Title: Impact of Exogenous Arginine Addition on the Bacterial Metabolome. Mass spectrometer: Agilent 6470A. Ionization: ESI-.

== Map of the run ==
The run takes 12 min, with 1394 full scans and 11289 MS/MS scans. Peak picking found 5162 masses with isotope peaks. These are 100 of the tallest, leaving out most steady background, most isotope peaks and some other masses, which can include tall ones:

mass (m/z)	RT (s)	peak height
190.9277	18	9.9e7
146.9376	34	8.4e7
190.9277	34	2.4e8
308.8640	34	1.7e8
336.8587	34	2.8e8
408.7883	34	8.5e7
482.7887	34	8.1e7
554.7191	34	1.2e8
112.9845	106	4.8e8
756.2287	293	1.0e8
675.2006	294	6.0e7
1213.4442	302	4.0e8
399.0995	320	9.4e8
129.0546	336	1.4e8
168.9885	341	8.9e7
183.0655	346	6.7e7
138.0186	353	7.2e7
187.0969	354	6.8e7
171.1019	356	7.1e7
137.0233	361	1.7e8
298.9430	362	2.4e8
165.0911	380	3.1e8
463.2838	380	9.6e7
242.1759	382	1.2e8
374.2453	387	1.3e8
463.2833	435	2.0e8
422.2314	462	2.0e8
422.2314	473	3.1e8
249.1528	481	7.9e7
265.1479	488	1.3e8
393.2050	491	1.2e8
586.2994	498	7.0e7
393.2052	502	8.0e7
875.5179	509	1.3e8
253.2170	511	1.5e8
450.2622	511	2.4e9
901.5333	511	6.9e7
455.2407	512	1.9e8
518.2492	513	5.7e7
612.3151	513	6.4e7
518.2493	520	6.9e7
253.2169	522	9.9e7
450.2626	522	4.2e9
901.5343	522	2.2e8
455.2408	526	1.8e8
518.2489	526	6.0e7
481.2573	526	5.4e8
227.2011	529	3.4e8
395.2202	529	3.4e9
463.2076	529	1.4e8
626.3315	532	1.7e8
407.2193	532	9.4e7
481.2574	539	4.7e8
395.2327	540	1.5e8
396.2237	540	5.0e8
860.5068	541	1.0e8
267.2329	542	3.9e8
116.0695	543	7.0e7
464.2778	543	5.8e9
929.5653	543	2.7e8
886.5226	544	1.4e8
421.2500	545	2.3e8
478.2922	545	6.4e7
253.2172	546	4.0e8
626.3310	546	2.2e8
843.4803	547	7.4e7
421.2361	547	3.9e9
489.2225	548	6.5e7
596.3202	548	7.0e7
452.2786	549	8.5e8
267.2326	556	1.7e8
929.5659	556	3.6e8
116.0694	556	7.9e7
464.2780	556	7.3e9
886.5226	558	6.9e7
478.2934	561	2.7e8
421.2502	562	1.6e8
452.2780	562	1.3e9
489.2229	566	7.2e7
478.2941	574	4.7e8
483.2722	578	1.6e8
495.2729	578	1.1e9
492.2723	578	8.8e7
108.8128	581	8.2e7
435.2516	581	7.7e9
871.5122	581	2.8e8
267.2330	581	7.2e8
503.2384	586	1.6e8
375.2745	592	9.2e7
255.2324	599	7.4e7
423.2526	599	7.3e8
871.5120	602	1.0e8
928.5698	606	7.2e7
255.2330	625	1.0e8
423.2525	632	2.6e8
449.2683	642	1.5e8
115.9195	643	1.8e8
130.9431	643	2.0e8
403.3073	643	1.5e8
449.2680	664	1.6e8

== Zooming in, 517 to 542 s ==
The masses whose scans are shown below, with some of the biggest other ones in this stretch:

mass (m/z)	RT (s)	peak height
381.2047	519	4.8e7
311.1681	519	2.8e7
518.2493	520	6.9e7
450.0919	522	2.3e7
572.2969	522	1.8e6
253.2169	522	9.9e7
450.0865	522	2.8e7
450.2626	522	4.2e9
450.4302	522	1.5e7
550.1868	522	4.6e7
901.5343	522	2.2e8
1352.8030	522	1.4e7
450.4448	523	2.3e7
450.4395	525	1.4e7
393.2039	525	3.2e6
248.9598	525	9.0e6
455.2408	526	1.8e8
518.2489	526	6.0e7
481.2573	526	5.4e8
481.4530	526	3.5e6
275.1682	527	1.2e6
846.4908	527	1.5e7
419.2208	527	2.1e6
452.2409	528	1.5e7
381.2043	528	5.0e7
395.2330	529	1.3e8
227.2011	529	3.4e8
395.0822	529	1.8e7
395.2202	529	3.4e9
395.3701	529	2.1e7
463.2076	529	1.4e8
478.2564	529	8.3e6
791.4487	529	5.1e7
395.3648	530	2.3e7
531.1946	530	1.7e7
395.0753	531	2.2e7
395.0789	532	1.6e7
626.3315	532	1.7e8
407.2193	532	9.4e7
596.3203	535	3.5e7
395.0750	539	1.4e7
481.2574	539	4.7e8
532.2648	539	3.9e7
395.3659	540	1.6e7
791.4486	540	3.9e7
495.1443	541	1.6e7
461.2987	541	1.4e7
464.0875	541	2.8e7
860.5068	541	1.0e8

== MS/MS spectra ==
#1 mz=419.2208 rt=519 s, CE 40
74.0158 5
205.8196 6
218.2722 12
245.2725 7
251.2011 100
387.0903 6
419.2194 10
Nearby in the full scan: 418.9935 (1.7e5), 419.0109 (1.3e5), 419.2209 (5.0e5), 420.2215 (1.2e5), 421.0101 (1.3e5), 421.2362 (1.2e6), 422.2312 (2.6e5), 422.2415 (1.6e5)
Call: Best ion formula, uncertain: C20H36O7P-. This ion alone may not settle the call. Estimated probability 0.68.
Peaks: m/z 251.2011 C16H27O2-; m/z 419.2194 C20H36O7P- (precursor)

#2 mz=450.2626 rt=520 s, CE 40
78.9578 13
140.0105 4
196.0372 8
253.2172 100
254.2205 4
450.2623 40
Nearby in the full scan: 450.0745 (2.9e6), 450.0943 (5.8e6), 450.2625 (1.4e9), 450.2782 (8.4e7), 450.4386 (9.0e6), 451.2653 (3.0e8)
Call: [M-H]- of LPE 16:1, C21H42NO7P (rule-based lipid annotation).
Peaks: m/z 78.9578 O3P-; m/z 140.0105 C2H7NO4P-; m/z 196.0372 C5H11NO5P-; m/z 253.2172 C16H29O2-; m/z 450.2623 C21H41NO7P- (precursor)

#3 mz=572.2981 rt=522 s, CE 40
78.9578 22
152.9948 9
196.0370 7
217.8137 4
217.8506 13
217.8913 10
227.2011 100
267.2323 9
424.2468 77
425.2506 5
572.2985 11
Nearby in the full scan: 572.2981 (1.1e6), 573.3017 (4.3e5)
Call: Likely formula C26H50NO9P ([M+Na-2H]-, ion C26H48NNaO9P-). This ion alone may not settle the call. Estimated probability 0.72.
Peaks: m/z 78.9578 O3P-; m/z 227.2011 C14H27O2-; m/z 267.2323 C17H31O2-; m/z 572.2985 C26H48NNaO9P- (precursor)

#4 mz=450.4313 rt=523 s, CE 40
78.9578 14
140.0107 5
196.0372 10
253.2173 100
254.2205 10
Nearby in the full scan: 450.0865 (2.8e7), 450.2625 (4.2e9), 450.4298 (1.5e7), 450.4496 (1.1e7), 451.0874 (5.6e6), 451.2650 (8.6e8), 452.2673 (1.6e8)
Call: Tentative formulas, best first: C29H56NO2- 0.57. If right, neutral C29H57NO2, [M-H]-. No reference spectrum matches. The spectrum may be mixed.

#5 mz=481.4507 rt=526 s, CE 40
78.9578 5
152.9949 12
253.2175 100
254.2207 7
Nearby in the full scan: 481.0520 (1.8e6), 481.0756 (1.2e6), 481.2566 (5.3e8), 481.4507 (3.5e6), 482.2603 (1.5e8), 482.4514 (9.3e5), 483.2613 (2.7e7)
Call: Tentative formulas, best first: C28H57N4O2- 0.09. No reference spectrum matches. The spectrum may be mixed.

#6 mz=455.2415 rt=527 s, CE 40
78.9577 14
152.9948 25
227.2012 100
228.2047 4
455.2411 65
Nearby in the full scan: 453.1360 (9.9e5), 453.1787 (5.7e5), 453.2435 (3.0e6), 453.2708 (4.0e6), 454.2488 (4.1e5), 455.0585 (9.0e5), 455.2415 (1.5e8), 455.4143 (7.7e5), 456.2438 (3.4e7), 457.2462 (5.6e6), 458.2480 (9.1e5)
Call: Lipid: LPG 14:0 (C20H41O9P, [M-H]-).
Peaks: m/z 78.9577 O3P-; m/z 152.9948 C3H6O5P-; m/z 227.2012 C14H27O2-; m/z 455.2411 C20H40O9P- (precursor)

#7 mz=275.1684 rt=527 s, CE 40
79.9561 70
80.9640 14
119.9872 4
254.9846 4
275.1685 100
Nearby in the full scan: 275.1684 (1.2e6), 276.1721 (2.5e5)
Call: Likely formula C14H28O3S ([M-H]-, ion C14H27O3S-). Estimated probability 0.99. Class: Organic sulfonic acids and derivatives.
Ranked candidates for C14H28O3S [M-H]-: tetradec-1-ene-1-sulfonic acid, CCCCCCCCCCCCC=CS(=O)(=O)O, p=0.44; other, p=0.56
Peaks: m/z 80.9640 HO3S-; m/z 275.1685 C14H27O3S- (precursor)

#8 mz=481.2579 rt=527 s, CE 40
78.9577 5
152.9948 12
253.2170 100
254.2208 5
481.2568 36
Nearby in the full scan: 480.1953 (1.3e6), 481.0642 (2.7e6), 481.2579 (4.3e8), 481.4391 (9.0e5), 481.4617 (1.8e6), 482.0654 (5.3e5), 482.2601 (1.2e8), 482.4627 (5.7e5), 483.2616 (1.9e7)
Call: Lipid: LPG 16:1 (C22H43O9P, [M-H]-). Double-bond position and branching are not determined.
Peaks: m/z 78.9577 O3P-; m/z 152.9948 C3H6O5P-; m/z 253.2170 C16H29O2-; m/z 481.2568 C22H42O9P- (precursor)

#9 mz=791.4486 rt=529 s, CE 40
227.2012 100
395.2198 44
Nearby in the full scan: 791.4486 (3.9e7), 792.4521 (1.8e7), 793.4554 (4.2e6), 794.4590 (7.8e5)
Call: Composition C36H73O14P2-; not identified further. Estimated probability 0.96. Class: Glycerophospholipids. This ion alone may not settle the call.
Peaks: m/z 227.2012 C14H27O2-

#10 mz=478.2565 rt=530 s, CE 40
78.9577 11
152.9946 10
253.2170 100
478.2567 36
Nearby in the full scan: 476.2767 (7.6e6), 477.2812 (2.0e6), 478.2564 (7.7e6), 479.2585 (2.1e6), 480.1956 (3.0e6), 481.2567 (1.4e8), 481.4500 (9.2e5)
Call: Likely formula C22H42NO8P ([M-H]-, ion C22H41NO8P-). A better scan would help confirm this. Estimated probability 0.75.
Ranked candidates for C22H42NO8P [M-H]-: CCCCCCC=CCCCCCCCC(=O)OCCCOP(=O)(O)OCC(N)C(=O)O, p=0.06; CCCCCCC=CCCCCCCCC(=O)OCC(O)COP(=O)(O)OCCNC=O (in silico), p=0.03; CCCCCC=CCCCCCCCC(=O)NCCOP(=O)(O)OCC(O)COC(C)=O, p=0.03; CCCCC=CCCCCCCCC(=O)NCCOP(=O)(O)OCC(O)COC(=O)CC, p=0.03; other, p=0.85
Peaks: m/z 78.9577 O3P-; m/z 152.9946 C3H6O5P-; m/z 253.2170 C16H29O2-; m/z 478.2567 C22H41NO8P- (precursor)

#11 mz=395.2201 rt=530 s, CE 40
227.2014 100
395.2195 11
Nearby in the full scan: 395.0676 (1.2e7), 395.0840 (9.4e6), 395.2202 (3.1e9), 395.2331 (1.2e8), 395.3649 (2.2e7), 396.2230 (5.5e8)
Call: Likely formula C18H37O7P ([M-H]-, ion C18H36O7P-). Estimated probability 0.98. Class: Glycerophospholipids.
Ranked candidates for C18H37O7P [M-H]-: CCCCCCCCCCCCCC(=O)OCC(O)COP(=O)(O)OC (in silico), p=0.14; (2-methoxy-3-phosphonooxypropyl) tetradecanoate, CCCCCCCCCCCCCC(=O)OCC(COP(=O)(O)O)OC, p=0.05; CCCCCCCCCCCCCC(=O)OC(CO)COP(=O)(O)OC (in silico), p=0.04; other, p=0.77
Peaks: m/z 227.2014 C14H27O2-; m/z 395.2195 C18H36O7P- (precursor)

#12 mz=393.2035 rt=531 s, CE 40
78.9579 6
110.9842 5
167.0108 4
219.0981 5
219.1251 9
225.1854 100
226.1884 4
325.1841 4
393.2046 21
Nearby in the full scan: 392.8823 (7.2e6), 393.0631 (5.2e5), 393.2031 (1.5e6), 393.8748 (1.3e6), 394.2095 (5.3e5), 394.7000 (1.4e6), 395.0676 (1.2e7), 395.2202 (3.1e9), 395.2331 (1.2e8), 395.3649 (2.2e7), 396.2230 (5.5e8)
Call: Likely formula C18H35O7P ([M-H]-, ion C18H34O7P-). Estimated probability 0.80. The spectrum may be mixed.
Ranked candidates for C18H35O7P [M-H]-: CCCCC=CCCCCCCCC(=O)OCC(O)COP(=O)(O)OC (in silico), p=0.11; CCCCC=CCCCCCCCC(=O)OC(CO)COP(=O)(O)OC (in silico), p=0.07; other, p=0.82
Peaks: m/z 78.9579 O3P-; m/z 110.9842 CH4O4P-; m/z 167.0108 C4H8O5P-; m/z 225.1854 C14H25O2-; m/z 393.2046 C18H34O7P- (precursor)

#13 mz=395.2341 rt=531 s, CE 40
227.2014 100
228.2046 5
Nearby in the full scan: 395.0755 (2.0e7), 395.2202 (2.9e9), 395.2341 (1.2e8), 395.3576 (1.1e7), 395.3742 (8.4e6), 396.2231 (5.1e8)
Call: Tentative formulas, best first: C22H36O4P- 0.12. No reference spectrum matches. The spectrum may be mixed.

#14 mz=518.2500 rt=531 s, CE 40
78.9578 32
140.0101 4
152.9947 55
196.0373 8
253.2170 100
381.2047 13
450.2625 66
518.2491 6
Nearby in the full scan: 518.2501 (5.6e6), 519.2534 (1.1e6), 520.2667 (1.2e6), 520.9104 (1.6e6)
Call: Best ion formula, uncertain: C24H41NO9P-. This ion alone may not settle the call. Estimated probability 0.54.
Peaks: m/z 78.9578 O3P-; m/z 140.0101 C2H7NO4P-; m/z 152.9947 C3H6O5P-; m/z 196.0373 C5H11NO5P-; m/z 253.2170 C16H29O2-; m/z 381.2047 C17H34O7P-; m/z 518.2491 C24H41NO9P- (precursor)

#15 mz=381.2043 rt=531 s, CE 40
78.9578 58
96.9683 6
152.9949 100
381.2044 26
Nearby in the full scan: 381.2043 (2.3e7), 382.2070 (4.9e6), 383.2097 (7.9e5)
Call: Lipid LPA 14:0 (C17H35O7P, [M-H]-); chains and positions are not fixed. Estimated probability 0.93.
Peaks: m/z 78.9578 O3P-; m/z 96.9683 H2O4P-; m/z 152.9949 C3H6O5P-; m/z 381.2044 C17H34O7P- (precursor)

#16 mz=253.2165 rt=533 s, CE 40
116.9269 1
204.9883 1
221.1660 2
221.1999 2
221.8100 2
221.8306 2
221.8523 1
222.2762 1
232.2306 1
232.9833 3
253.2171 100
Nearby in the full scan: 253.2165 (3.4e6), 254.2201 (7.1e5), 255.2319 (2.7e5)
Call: This mass peaks at the same time as that of scan 2, which has this ion among its fragments, so it may be a piece broken off in the ion source. Going by this scan only: Best ion formula, uncertain: C16H29O2-. A better scan would help confirm this.

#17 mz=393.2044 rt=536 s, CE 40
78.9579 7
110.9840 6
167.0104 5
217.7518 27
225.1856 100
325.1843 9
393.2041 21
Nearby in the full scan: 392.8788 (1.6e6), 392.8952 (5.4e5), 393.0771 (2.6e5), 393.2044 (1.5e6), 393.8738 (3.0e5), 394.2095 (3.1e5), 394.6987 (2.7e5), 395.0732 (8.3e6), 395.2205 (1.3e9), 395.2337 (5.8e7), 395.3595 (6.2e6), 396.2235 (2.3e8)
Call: Likely formula C18H35O7P ([M-H]-, ion C18H34O7P-). Estimated probability 0.80. Class: Glycerophospholipids. The spectrum may be mixed.
Ranked candidates for C18H35O7P [M-H]-: CCCCC=CCCCCCCCC(=O)OCC(O)COP(=O)(O)OC (in silico), p=0.11; CCCCC=CCCCCCCCC(=O)OC(CO)COP(=O)(O)OC (in silico), p=0.07; other, p=0.82
Peaks: m/z 78.9579 O3P-; m/z 110.9840 CH4O4P-; m/z 167.0104 C4H8O5P-; m/z 225.1856 C14H25O2-; m/z 393.2041 C18H34O7P- (precursor)

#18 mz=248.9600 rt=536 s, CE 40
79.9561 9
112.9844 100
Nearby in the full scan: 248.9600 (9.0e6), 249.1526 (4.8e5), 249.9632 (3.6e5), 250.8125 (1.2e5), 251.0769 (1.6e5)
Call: Best ion formula, uncertain: C10H2O6P-. Possibly formed in the source. Much of the strong signal is not assigned to this ion.

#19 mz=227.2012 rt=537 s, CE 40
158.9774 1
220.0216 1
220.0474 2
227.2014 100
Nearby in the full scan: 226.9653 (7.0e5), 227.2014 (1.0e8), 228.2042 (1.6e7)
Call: Elutes with scan 11, which has this ion among its fragments, so it may be a piece formed before the scan. From this scan alone: Best ion formula, uncertain: C14H27O2-. Possibly formed in the source.

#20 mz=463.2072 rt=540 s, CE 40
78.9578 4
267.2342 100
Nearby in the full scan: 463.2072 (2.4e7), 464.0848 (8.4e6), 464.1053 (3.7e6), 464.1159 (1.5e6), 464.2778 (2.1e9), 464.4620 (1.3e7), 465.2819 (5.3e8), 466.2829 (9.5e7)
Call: Appears at about the same time as scan 15, and together they fit one molecule, C17H35O7P, as [M-H]- there and [M-H+CH3COONa]- here. So this ion is probably C19H37NaO9P-.

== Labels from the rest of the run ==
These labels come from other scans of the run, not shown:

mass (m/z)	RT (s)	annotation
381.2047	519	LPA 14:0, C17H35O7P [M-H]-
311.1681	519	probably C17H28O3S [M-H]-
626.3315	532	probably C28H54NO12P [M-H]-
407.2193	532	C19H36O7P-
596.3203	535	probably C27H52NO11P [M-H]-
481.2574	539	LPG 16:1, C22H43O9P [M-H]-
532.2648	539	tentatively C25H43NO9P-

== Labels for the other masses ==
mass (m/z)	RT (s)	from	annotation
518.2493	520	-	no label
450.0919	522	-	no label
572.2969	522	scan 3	probably C26H50NO9P [M+Na-2H]-
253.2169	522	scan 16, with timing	C16H29O2-, probably an in-source fragment of the molecule that gives 450.2626 (LPE 16:1)
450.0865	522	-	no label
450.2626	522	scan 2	LPE 16:1, C21H42NO7P [M-H]-
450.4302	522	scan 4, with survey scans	probably an isotope peak of 450.0919
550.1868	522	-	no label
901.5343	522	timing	probably [2M-H]- of the molecule that gives 450.2626 (LPE 16:1)
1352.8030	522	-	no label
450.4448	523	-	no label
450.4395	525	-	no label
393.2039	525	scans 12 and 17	probably C18H35O7P [M-H]- (the spectrum may be mixed)
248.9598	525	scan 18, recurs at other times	tentatively C10H2O6P- (the spectrum may be mixed) (perhaps background, or a peak's tail)
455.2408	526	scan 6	LPG 14:0, C20H41O9P [M-H]-
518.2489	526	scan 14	tentatively C24H41NO9P-
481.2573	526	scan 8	LPG 16:1, C22H43O9P [M-H]-
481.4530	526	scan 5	no label
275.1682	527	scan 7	probably C14H28O3S [M-H]-
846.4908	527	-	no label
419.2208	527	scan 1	tentatively C20H36O7P-
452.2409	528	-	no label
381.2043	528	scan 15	LPA 14:0, C17H35O7P [M-H]-
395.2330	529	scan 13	no label
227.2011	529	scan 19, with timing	C14H27O2-, probably an in-source fragment of the molecule that gives 395.2202 (C18H37O7P)
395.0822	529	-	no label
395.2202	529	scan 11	probably C18H37O7P [M-H]-
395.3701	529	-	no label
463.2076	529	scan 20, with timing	probably [M-H+CH3COONa]- of the molecule that gives 381.2043 (LPA 14:0)
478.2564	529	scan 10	probably C22H42NO8P [M-H]-
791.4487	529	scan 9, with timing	probably [2M-H]- of the molecule that gives 395.2202 (C18H37O7P)
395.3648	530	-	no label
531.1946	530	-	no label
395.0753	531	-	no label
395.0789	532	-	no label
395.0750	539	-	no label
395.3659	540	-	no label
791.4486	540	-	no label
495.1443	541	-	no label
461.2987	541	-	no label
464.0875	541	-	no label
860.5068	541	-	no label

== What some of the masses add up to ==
- At 522 s, 3 masses probably come from one molecule, LPE 16:1 (C21H42NO7P): 450.2626 [M-H]-, 901.5343 [2M-H]- and 253.2169 fragment.
- At 528 s, 2 masses probably come from one molecule, LPA 14:0 (C17H35O7P): 381.2043 [M-H]- and 463.2076 [M-H+CH3COONa]-.
- At 529 s, 3 masses probably come from one molecule, C18H37O7P: 395.2202 [M-H]-, 791.4487 [2M-H]- and 227.2011 fragment.